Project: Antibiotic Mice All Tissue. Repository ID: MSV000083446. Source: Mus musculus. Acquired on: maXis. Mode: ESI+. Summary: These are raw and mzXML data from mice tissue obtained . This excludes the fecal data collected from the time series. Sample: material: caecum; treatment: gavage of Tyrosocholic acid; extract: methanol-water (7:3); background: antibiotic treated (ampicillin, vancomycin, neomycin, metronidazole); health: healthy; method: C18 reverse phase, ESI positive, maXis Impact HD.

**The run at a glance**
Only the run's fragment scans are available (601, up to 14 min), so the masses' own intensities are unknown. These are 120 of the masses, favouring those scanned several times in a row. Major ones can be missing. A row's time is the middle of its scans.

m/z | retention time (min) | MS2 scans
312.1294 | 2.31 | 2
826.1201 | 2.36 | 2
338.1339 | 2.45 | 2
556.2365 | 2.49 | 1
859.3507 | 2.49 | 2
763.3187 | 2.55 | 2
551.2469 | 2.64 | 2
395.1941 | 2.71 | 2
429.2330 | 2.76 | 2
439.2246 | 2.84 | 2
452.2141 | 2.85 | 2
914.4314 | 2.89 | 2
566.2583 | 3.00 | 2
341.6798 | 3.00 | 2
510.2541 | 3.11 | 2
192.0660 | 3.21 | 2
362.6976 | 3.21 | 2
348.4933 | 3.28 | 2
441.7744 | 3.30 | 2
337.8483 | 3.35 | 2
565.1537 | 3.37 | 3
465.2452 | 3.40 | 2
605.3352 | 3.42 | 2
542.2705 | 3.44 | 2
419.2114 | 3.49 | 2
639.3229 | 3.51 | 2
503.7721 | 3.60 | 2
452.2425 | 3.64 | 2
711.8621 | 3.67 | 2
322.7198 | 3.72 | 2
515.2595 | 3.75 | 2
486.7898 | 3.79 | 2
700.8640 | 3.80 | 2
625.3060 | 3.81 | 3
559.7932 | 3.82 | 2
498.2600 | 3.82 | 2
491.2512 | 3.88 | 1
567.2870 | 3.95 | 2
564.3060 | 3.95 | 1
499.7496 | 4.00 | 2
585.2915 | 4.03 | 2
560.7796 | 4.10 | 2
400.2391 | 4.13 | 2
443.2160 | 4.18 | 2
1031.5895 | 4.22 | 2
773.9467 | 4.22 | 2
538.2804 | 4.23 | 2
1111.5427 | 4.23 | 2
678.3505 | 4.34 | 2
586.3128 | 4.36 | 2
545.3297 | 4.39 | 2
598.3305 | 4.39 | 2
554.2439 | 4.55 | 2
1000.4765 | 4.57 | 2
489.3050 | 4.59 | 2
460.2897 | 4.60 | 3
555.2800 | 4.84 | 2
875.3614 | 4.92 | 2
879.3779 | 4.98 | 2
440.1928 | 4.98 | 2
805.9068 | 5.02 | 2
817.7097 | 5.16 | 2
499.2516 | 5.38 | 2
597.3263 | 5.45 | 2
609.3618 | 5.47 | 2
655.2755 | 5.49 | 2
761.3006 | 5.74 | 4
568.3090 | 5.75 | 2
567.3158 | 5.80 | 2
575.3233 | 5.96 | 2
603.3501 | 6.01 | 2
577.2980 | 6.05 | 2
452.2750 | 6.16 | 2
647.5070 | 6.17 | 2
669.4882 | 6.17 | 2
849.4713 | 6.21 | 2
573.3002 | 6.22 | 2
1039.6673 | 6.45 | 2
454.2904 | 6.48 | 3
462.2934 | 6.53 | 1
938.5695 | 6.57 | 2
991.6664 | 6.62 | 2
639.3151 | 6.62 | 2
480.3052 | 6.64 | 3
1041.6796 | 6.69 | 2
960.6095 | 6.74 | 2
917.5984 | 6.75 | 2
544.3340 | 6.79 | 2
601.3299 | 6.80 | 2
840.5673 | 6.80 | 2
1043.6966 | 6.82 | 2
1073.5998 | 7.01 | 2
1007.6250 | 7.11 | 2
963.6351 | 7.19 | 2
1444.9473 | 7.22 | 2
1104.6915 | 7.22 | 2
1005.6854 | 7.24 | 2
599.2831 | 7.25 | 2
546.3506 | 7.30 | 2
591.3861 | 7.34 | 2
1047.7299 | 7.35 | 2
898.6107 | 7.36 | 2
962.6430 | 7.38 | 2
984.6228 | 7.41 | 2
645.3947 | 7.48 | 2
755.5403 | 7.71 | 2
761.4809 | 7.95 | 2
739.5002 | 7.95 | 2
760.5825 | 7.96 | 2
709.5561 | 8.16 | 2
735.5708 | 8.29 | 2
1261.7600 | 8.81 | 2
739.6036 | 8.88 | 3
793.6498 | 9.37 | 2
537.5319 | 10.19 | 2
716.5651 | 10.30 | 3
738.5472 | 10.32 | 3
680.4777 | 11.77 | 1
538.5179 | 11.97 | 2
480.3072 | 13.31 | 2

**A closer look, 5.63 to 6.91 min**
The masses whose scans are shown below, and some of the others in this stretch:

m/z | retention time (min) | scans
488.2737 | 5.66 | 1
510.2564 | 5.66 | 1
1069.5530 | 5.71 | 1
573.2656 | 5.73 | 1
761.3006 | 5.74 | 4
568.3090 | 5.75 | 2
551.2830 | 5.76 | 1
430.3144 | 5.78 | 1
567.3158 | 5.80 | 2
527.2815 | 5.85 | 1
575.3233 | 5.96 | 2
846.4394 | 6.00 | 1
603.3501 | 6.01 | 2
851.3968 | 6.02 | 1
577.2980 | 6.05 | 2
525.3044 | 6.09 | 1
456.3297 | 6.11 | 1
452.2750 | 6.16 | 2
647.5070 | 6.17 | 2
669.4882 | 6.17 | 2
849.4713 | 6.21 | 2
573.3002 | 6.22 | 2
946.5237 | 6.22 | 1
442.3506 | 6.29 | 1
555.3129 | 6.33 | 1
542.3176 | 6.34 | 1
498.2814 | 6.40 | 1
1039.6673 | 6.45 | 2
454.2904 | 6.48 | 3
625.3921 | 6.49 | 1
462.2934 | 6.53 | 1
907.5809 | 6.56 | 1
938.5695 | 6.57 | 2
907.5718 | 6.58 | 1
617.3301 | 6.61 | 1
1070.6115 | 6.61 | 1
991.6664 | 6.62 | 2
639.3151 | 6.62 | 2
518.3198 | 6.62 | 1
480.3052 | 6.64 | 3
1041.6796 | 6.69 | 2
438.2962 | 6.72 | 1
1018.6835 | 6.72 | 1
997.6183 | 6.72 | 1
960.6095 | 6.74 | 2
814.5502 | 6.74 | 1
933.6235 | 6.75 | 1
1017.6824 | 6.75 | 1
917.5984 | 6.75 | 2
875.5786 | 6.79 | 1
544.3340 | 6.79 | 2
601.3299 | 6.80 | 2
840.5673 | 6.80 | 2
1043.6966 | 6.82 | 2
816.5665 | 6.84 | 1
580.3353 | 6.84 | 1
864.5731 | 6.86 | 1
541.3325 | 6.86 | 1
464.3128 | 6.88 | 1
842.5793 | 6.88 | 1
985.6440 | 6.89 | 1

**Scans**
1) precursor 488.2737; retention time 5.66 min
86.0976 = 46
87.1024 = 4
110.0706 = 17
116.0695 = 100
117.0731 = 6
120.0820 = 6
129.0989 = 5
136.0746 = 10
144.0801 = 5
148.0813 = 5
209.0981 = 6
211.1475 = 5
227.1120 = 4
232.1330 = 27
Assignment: Ion C26H38N3O6+, likely [M+H]+ of C26H37N3O6; structure open. This scan alone may not settle the call.
Fragment ions: 110.0706: C5H8N3+ | 116.0695: C5H10NO2+ | 136.0746: C8H10NO+ | 144.0801: C10H10N+ | 211.1475: C16H19+ | 232.1330: C14H18NO2+

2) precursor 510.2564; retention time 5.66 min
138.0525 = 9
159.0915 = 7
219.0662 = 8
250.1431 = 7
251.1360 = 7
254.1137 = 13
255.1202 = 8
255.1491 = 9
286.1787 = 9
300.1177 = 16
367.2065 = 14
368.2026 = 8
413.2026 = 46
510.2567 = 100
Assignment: Comes out with scan 1, and the two masses fit one molecule, C26H37N3O6, as [M+H]+ there and [M+Na]+ here. So this ion is probably C26H37N3NaO6+.
Fragment ions: 138.0525: C5H9NNaO2+ | 159.0915: C10H11N2+ | 250.1431: C14H20NO3+ | 251.1360: C11H20N2NaO3+ | 255.1491: C16H19N2O+ | 367.2065: C18H32NaO6+ | 368.2026: C17H31NNaO6+ | 510.2567: C26H37N3NaO6+ (precursor)

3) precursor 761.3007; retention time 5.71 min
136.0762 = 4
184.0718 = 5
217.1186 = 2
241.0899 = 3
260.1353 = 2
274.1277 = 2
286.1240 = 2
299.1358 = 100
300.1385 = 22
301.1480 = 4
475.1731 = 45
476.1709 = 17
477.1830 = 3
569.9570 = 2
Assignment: Ion formula probably C39H45N4O12+.
Fragment ions: 184.0718: C7H10N3O3+

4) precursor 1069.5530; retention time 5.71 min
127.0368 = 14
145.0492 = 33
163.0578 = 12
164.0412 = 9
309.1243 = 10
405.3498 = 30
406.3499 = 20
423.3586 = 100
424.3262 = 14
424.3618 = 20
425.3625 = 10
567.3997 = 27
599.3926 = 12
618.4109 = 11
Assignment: Likely Soyasaponin bg, CC1=C(O)C(=O)CC(OC2CC(C)(C)CC3C4=CCC5C6(C)CCC(OC7OC(C(=O)O)C(O)C(O)C7OC7OC(CO)C(O)C(O)C7OC7OC(C)C(O)C(O)C7O)C(C)(CO)C6CCC5(C)C4(C)CCC23C)O1 or a close isomer (C54H84O21, [M+H]+). Class: Prenol lipids.
Fragment ions: 145.0492: C6H9O4+ | 309.1243: C23H17O+ | 405.3498: C30H45+ | 423.3586: C30H47O+ | 599.3926: C36H55O7+ | 618.4109: C36H58O8+•

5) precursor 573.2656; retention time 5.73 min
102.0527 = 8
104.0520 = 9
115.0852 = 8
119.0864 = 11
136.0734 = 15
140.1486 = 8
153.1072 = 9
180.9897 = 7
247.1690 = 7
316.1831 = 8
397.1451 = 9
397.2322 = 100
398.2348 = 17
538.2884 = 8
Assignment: Ion formula probably C29H42NaO10+. This scan alone may not settle the call.
Fragment ions: 119.0864: C9H11+ | 247.1690: C16H23O2+ | 397.2322: C23H34NaO4+

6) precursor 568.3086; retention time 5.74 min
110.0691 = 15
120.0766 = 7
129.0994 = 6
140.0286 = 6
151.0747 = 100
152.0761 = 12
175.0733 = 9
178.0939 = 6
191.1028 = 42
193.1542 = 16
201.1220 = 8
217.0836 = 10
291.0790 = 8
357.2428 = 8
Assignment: Ion C29H46NO10+, likely [M+NH4]+ of C29H42O10; structure open. This scan alone may not settle the call.
Fragment ions: 151.0747: C9H11O2+ | 217.0836: C13H13O3+ | 357.2428: C23H33O3+

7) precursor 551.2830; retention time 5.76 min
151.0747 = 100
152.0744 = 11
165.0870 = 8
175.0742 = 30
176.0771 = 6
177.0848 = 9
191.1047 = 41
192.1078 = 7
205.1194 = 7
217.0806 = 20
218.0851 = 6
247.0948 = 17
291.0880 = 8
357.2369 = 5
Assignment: Appears at about the same time as scan 6, and together they fit one molecule, C29H42O10, as [M+NH4]+ there and [M+H]+ here. The ion is then C29H43O10+.
Fragment ions: 151.0747: C9H11O2+ | 175.0742: C11H11O2+ | 191.1047: C12H15O2+ | 247.0948: C14H15O4+

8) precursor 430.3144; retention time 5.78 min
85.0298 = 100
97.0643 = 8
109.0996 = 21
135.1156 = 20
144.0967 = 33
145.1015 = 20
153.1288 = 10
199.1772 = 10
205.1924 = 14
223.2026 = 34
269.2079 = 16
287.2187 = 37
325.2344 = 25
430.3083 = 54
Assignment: By mass alone: 145.1015 C11H13+.

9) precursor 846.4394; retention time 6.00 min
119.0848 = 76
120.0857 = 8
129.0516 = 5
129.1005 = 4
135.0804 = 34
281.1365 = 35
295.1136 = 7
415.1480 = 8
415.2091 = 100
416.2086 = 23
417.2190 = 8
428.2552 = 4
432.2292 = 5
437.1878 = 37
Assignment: Ion formula probably C48H64NO12+. Another ion of the same compound would help confirm this.
Fragment ions: 119.0848: C9H11+ | 135.0804: C9H11O+ | 281.1365: C15H21O5+ | 415.1480: C33H19+ | 415.2091: C24H31O6+ | 417.2190: C31H29O+ | 428.2552: C29H34NO2+ | 432.2292: C31H30NO+ | 437.1878: C33H25O+

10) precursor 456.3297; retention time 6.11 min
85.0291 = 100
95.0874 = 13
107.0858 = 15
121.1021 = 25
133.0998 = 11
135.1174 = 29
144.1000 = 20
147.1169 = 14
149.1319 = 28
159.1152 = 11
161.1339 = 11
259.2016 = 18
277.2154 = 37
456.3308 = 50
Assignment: [M+H]+ of CAR 18:2;O2, C25H45NO6 (rule-based lipid annotation).
Fragment ions: 85.0291: C4H5O2+ | 107.0858: C8H11+ | 133.0998: C10H13+ | 135.1174: C10H15+ | 147.1169: C11H15+ | 149.1319: C11H17+ | 159.1152: C12H15+ | 277.2154: C18H29O2+ | 456.3308: C25H46NO6+ (precursor)

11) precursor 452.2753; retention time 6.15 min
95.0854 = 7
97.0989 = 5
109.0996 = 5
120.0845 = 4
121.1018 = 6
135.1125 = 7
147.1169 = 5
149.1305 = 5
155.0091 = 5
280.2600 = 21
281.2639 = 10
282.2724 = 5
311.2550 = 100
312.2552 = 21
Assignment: Level 3: LPE 16:1 | C21H42NO7P | [M+H]+.
Fragment ions: 95.0854: C7H11+ | 109.0996: C8H13+ | 121.1018: C9H13+ | 147.1169: C11H15+ | 155.0091: C3H8O5P+ | 311.2550: C19H35O3+

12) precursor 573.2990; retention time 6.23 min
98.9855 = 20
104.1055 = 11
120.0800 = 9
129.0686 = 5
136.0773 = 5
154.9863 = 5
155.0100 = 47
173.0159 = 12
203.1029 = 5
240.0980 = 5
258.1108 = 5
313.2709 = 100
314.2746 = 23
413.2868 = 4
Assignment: Likely the lipid LPI 16:0 (C25H49O12P, [M+H]+).
Fragment ions: 129.0686: C10H9+ | 155.0100: C3H8O5P+ | 313.2709: C19H37O3+ | 413.2868: C23H41O6+

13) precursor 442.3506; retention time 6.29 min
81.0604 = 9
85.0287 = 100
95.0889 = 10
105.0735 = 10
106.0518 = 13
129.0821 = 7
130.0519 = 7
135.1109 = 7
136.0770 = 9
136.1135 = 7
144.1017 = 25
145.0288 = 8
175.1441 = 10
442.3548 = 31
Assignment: CAR 18:1;O, C25H47NO5, [M+H]+; acylcarnitine by its class-specific fragments. Only the carbons, unsaturation and extra oxygens of the chain are known.
Fragment ions: 85.0287: C4H5O2+ | 144.1017: C7H14NO2+ | 145.0288: C9H5O2+ | 442.3548: C25H48NO5+ (precursor)

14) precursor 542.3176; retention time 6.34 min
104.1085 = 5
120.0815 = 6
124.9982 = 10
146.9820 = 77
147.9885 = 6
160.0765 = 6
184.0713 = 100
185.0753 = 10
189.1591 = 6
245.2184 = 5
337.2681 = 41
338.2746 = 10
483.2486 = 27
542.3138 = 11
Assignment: Ion formula probably C26H50NNaO7P+. Class: Glycerophospholipids.
Fragment ions: 146.9820: C2H5NaO4P+ | 337.2681: C19H38NaO3+ | 483.2486: C23H41NaO7P+ loss of C3H9N | 542.3138: C26H50NNaO7P+ (precursor)

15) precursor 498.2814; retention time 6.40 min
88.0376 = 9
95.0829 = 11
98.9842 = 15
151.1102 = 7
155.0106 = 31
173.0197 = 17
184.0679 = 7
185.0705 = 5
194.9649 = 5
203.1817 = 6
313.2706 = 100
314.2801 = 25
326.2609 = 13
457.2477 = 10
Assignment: Tentatively the lipid LPS 16:0 (C22H44NO9P, [M+H]+).
Fragment ions: 98.9842: H4O4P+ | 151.1102: C10H15O+ | 155.0106: C3H8O5P+ | 173.0197: C3H10O6P+ | 313.2706: C19H37O3+

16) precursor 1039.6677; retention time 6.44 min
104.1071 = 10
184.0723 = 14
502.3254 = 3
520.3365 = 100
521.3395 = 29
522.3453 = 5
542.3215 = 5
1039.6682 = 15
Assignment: Ion formula probably C52H101N2O14P2+. This scan alone may not settle the call. Much of the strong signal is not assigned to this ion.

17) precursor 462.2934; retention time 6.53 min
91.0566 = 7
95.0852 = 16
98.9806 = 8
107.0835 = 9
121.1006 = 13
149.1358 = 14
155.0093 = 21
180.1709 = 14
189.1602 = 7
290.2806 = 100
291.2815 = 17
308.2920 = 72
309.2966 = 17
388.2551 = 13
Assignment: Ion formula probably C23H45NO6P+. This scan alone may not settle the call.

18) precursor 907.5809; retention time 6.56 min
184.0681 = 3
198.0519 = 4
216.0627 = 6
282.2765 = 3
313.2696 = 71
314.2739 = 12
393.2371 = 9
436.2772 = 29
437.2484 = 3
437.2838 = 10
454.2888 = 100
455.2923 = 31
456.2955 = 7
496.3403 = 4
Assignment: Ion formula C42H89N2O14P2+; adduct and structure open.
Fragment ions: 216.0627: C5H15NO6P+

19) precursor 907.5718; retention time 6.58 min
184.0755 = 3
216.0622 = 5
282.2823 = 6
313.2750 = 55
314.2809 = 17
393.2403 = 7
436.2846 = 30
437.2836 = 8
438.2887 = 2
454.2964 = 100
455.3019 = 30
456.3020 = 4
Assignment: Ion formula C42H89N2O14P2+; adduct and structure open. Class: Glycerophospholipids.
Fragment ions: 216.0622: C5H15NO6P+

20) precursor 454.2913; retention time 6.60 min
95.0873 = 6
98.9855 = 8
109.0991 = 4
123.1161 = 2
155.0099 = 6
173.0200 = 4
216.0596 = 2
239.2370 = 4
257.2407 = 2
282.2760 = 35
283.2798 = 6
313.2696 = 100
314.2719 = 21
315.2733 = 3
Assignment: Lipid: LPE 16:0 (C21H44NO7P, [M+H]+).
Fragment ions: 155.0099: C3H8O5P+ | 239.2370: C16H31O+ | 282.2760: C18H36NO+

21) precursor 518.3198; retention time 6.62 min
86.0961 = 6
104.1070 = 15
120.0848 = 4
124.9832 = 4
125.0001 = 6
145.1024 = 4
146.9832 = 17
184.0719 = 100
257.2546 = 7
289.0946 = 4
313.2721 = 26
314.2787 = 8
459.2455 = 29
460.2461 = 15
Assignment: Ion formula C24H50NNaO7P+; adduct and structure open. Class: Glycerophospholipids.
Fragment ions: 86.0961: C5H12N+ | 104.1070: C5H14NO+ | 146.9832: C4H4O4P+ | 313.2721: C19H37O3+ | 459.2455: C21H41NaO7P+ loss of C3H9N

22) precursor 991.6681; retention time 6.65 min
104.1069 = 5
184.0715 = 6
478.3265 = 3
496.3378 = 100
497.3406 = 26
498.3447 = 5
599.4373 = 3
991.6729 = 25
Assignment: Ion formula C48H101N2O14P2+; adduct and structure open. Class: Glycerophospholipids.
Fragment ions: 104.1069: C5H14NO+ | 184.0715: C5H15NO4P+ | 991.6729: C48H101N2O14P2+ (precursor)

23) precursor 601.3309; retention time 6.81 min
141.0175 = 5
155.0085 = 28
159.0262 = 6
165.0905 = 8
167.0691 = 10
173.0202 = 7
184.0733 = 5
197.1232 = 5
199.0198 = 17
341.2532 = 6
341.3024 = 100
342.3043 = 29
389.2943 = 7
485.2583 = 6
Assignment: Likely the lipid LPI 18:0 (C27H53O12P, [M+H]+).
Fragment ions: 141.0175: C6H5O4+ | 165.0905: C10H13O2+ | 167.0691: C9H11O3+ | 173.0202: C3H10O6P+ | 341.3024: C21H41O3+

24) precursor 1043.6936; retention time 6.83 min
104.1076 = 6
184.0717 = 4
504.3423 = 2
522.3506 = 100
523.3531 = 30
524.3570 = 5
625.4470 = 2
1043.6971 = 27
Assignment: Ion formula C52H105N2O14P2+; adduct and structure open. Much of the strong signal is not assigned to this ion.

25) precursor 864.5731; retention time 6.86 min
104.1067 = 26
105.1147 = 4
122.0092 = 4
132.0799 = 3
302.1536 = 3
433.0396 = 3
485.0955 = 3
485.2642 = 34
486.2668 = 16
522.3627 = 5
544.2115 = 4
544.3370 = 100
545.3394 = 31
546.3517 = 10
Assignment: Ion formula probably C48H83NO10P+. This scan alone may not settle the call.
Fragment ions: 104.1067: C5H14NO+ | 485.2642: C25H42O7P+ | 544.3370: C28H51NO7P+ | 546.3517: C28H53NO7P+

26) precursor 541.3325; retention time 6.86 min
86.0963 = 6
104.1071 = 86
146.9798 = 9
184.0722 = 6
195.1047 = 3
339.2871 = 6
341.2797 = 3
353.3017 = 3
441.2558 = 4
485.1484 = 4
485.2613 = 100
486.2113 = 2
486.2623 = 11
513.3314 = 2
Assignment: By mass alone: 104.1071 C5H14NO+, 86.0963 C5H12N+. Possible markers: 104.1071 (choline).

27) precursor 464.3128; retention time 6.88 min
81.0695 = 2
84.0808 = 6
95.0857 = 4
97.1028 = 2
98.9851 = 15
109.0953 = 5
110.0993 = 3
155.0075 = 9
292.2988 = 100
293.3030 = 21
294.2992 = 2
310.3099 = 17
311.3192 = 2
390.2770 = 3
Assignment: Ion formula C23H47NO6P+; adduct and structure open. Class: Glycerophospholipids.
Fragment ions: 84.0808: C5H10N+ | 95.0857: C7H11+ | 98.9851: H4O4P+ | 292.2988: C20H38N+ | 310.3099: C20H40NO+

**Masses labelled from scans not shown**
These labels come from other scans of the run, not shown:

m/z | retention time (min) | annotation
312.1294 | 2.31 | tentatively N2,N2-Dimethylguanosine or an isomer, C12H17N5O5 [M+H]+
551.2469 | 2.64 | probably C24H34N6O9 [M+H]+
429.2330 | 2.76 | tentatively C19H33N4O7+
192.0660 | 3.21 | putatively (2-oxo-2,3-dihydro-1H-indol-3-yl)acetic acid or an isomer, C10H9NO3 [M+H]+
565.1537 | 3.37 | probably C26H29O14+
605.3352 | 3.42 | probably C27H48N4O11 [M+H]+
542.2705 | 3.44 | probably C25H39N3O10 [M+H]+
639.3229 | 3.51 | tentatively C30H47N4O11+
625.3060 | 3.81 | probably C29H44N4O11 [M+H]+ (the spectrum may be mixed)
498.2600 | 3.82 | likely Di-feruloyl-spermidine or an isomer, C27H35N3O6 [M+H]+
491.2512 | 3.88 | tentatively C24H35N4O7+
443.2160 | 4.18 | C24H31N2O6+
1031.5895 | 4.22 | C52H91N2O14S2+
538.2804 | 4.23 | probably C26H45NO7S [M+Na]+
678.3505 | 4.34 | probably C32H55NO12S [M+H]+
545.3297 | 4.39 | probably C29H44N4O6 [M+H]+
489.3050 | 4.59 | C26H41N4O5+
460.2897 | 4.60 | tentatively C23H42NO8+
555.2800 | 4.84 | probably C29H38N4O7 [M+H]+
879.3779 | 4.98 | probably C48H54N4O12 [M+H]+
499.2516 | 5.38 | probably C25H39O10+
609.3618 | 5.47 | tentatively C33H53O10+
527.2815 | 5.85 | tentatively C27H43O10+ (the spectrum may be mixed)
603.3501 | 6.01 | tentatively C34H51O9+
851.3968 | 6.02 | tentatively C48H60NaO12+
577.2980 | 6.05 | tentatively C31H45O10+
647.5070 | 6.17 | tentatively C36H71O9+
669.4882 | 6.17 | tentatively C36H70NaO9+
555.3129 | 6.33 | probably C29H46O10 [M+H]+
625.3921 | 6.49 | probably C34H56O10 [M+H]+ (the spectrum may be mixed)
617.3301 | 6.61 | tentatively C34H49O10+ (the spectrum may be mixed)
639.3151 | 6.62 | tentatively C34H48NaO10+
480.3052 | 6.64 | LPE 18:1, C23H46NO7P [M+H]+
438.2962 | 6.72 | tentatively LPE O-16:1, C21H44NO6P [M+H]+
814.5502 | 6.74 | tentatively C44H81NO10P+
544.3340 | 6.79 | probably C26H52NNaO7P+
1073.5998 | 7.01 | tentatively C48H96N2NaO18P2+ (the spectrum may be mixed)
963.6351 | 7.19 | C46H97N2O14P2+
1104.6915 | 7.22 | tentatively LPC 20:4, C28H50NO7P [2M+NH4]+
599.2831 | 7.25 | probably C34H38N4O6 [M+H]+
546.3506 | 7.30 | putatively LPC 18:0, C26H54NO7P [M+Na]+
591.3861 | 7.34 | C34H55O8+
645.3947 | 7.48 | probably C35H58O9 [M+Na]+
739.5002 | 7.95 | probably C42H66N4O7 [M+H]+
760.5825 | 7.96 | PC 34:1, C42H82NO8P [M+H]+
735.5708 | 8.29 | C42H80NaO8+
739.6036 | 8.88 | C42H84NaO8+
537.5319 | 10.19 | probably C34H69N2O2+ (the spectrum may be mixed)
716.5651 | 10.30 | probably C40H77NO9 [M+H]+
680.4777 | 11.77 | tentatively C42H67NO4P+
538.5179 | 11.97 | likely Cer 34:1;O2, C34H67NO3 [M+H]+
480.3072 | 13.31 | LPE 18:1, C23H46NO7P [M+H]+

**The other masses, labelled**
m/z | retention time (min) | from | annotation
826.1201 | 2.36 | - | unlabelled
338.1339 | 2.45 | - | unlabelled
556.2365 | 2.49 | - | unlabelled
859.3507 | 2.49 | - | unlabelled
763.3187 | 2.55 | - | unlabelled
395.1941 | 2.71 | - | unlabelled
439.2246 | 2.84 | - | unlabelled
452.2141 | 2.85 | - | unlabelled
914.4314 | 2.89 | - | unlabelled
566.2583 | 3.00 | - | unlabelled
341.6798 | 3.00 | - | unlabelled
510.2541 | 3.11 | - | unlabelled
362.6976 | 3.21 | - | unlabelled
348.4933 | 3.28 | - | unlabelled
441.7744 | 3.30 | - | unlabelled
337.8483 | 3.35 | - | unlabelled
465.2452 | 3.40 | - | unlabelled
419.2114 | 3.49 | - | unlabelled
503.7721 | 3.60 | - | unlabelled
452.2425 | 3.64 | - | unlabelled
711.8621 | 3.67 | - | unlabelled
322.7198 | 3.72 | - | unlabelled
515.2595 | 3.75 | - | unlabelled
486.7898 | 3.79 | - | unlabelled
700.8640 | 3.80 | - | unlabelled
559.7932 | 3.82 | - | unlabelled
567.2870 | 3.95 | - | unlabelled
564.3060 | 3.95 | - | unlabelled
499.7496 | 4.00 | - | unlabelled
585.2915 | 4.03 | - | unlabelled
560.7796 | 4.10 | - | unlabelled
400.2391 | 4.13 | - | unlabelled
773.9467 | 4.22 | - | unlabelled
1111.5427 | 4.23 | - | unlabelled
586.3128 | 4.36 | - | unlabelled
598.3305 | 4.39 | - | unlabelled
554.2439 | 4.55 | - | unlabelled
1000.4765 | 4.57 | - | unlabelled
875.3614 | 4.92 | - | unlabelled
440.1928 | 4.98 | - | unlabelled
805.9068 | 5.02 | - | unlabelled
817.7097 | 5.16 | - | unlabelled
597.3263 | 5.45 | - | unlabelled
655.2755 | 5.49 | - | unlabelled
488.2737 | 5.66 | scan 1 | probably C26H37N3O6 [M+H]+
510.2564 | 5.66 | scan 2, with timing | probably [M+Na]+ of the molecule that gives 488.2737 (C26H37N3O6)
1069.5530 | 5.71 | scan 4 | likely Soyasaponin bg or an isomer, C54H84O21 [M+H]+
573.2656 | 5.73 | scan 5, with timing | probably [M+Na]+ of the molecule that gives 568.3090 (C29H42O10)
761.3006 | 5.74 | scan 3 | tentatively C39H45N4O12+
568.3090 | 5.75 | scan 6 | probably C29H42O10 [M+NH4]+
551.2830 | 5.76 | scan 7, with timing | probably [M+H]+ of the molecule that gives 568.3090 (C29H42O10)
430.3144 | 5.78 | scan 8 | unlabelled
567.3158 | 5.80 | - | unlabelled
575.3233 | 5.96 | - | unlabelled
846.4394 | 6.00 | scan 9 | tentatively C48H64NO12+
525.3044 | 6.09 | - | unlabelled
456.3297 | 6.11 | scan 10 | CAR 18:2;O2, C25H45NO6 [M+H]+
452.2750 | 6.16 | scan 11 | LPE 16:1, C21H42NO7P [M+H]+
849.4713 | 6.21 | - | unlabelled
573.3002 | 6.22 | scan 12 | likely LPI 16:0, C25H49O12P [M+H]+
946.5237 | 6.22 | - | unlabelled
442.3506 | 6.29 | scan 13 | CAR 18:1;O, C25H47NO5 [M+H]+
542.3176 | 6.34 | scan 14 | tentatively C26H50NNaO7P+
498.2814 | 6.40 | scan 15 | tentatively LPS 16:0, C22H44NO9P [M+H]+
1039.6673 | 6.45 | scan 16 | tentatively C52H101N2O14P2+ (the spectrum may be mixed)
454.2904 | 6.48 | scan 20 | LPE 16:0, C21H44NO7P [M+H]+
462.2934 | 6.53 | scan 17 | tentatively C23H45NO6P+
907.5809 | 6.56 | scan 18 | C42H89N2O14P2+
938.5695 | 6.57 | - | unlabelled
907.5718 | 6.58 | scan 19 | C42H89N2O14P2+
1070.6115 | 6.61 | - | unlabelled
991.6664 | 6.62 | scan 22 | C48H101N2O14P2+
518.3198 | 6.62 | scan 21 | C24H50NNaO7P+
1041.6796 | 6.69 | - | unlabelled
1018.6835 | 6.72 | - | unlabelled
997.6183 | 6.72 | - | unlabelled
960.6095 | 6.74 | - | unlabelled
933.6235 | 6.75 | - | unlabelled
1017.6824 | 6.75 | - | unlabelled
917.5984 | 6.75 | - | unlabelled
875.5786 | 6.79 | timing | probably [2M+H]+ of the molecule that gives 438.2962 (tentatively LPE O-16:1)
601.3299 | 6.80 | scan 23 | likely LPI 18:0, C27H53O12P [M+H]+
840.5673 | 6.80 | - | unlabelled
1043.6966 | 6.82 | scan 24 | probably C52H105N2O14P2+ (the spectrum may be mixed)
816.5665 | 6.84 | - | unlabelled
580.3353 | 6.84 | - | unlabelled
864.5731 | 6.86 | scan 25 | tentatively C48H83NO10P+
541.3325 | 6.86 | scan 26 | unlabelled
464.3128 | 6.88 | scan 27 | C23H47NO6P+
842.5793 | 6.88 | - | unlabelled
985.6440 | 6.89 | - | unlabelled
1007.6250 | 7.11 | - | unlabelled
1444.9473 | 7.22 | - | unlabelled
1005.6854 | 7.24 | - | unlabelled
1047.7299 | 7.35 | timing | probably [2M+H]+ of the molecule that gives 546.3506 (putatively LPC 18:0)
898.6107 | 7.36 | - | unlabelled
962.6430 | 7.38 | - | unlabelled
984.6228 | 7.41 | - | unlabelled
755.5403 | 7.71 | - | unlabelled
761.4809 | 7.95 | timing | probably [M+Na]+ of the molecule that gives 739.5002 (C42H66N4O7)
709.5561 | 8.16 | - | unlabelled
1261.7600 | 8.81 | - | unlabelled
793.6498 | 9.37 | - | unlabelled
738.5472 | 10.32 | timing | probably [M+Na]+ of the molecule that gives 716.5651 (C40H77NO9)

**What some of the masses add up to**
- At 5.66 min, 2 masses probably come from one molecule, C26H37N3O6: 488.2737 [M+H]+ and 510.2564 [M+Na]+.
- At 5.75 min, 3 masses probably come from one molecule, C29H42O10: 568.3090 [M+NH4]+, 551.2830 [M+H]+ and 573.2656 [M+Na]+.
- At 6.72 min, 2 masses probably come from one molecule, tentatively LPE O-16:1 (C21H44NO6P): 438.2962 [M+H]+ and 875.5786 [2M+H]+.
- At 7.30 min, 2 masses probably come from one molecule, putatively LPC 18:0 (C26H54NO7P): 546.3506 [M+Na]+ and 1047.7299 [2M+H]+.
- At 7.95 min, 2 masses probably come from one molecule, C42H66N4O7: 739.5002 [M+H]+ and 761.4809 [M+Na]+.
- At 10.30 min, 2 masses probably come from one molecule, C40H77NO9: 716.5651 [M+H]+ and 738.5472 [M+Na]+.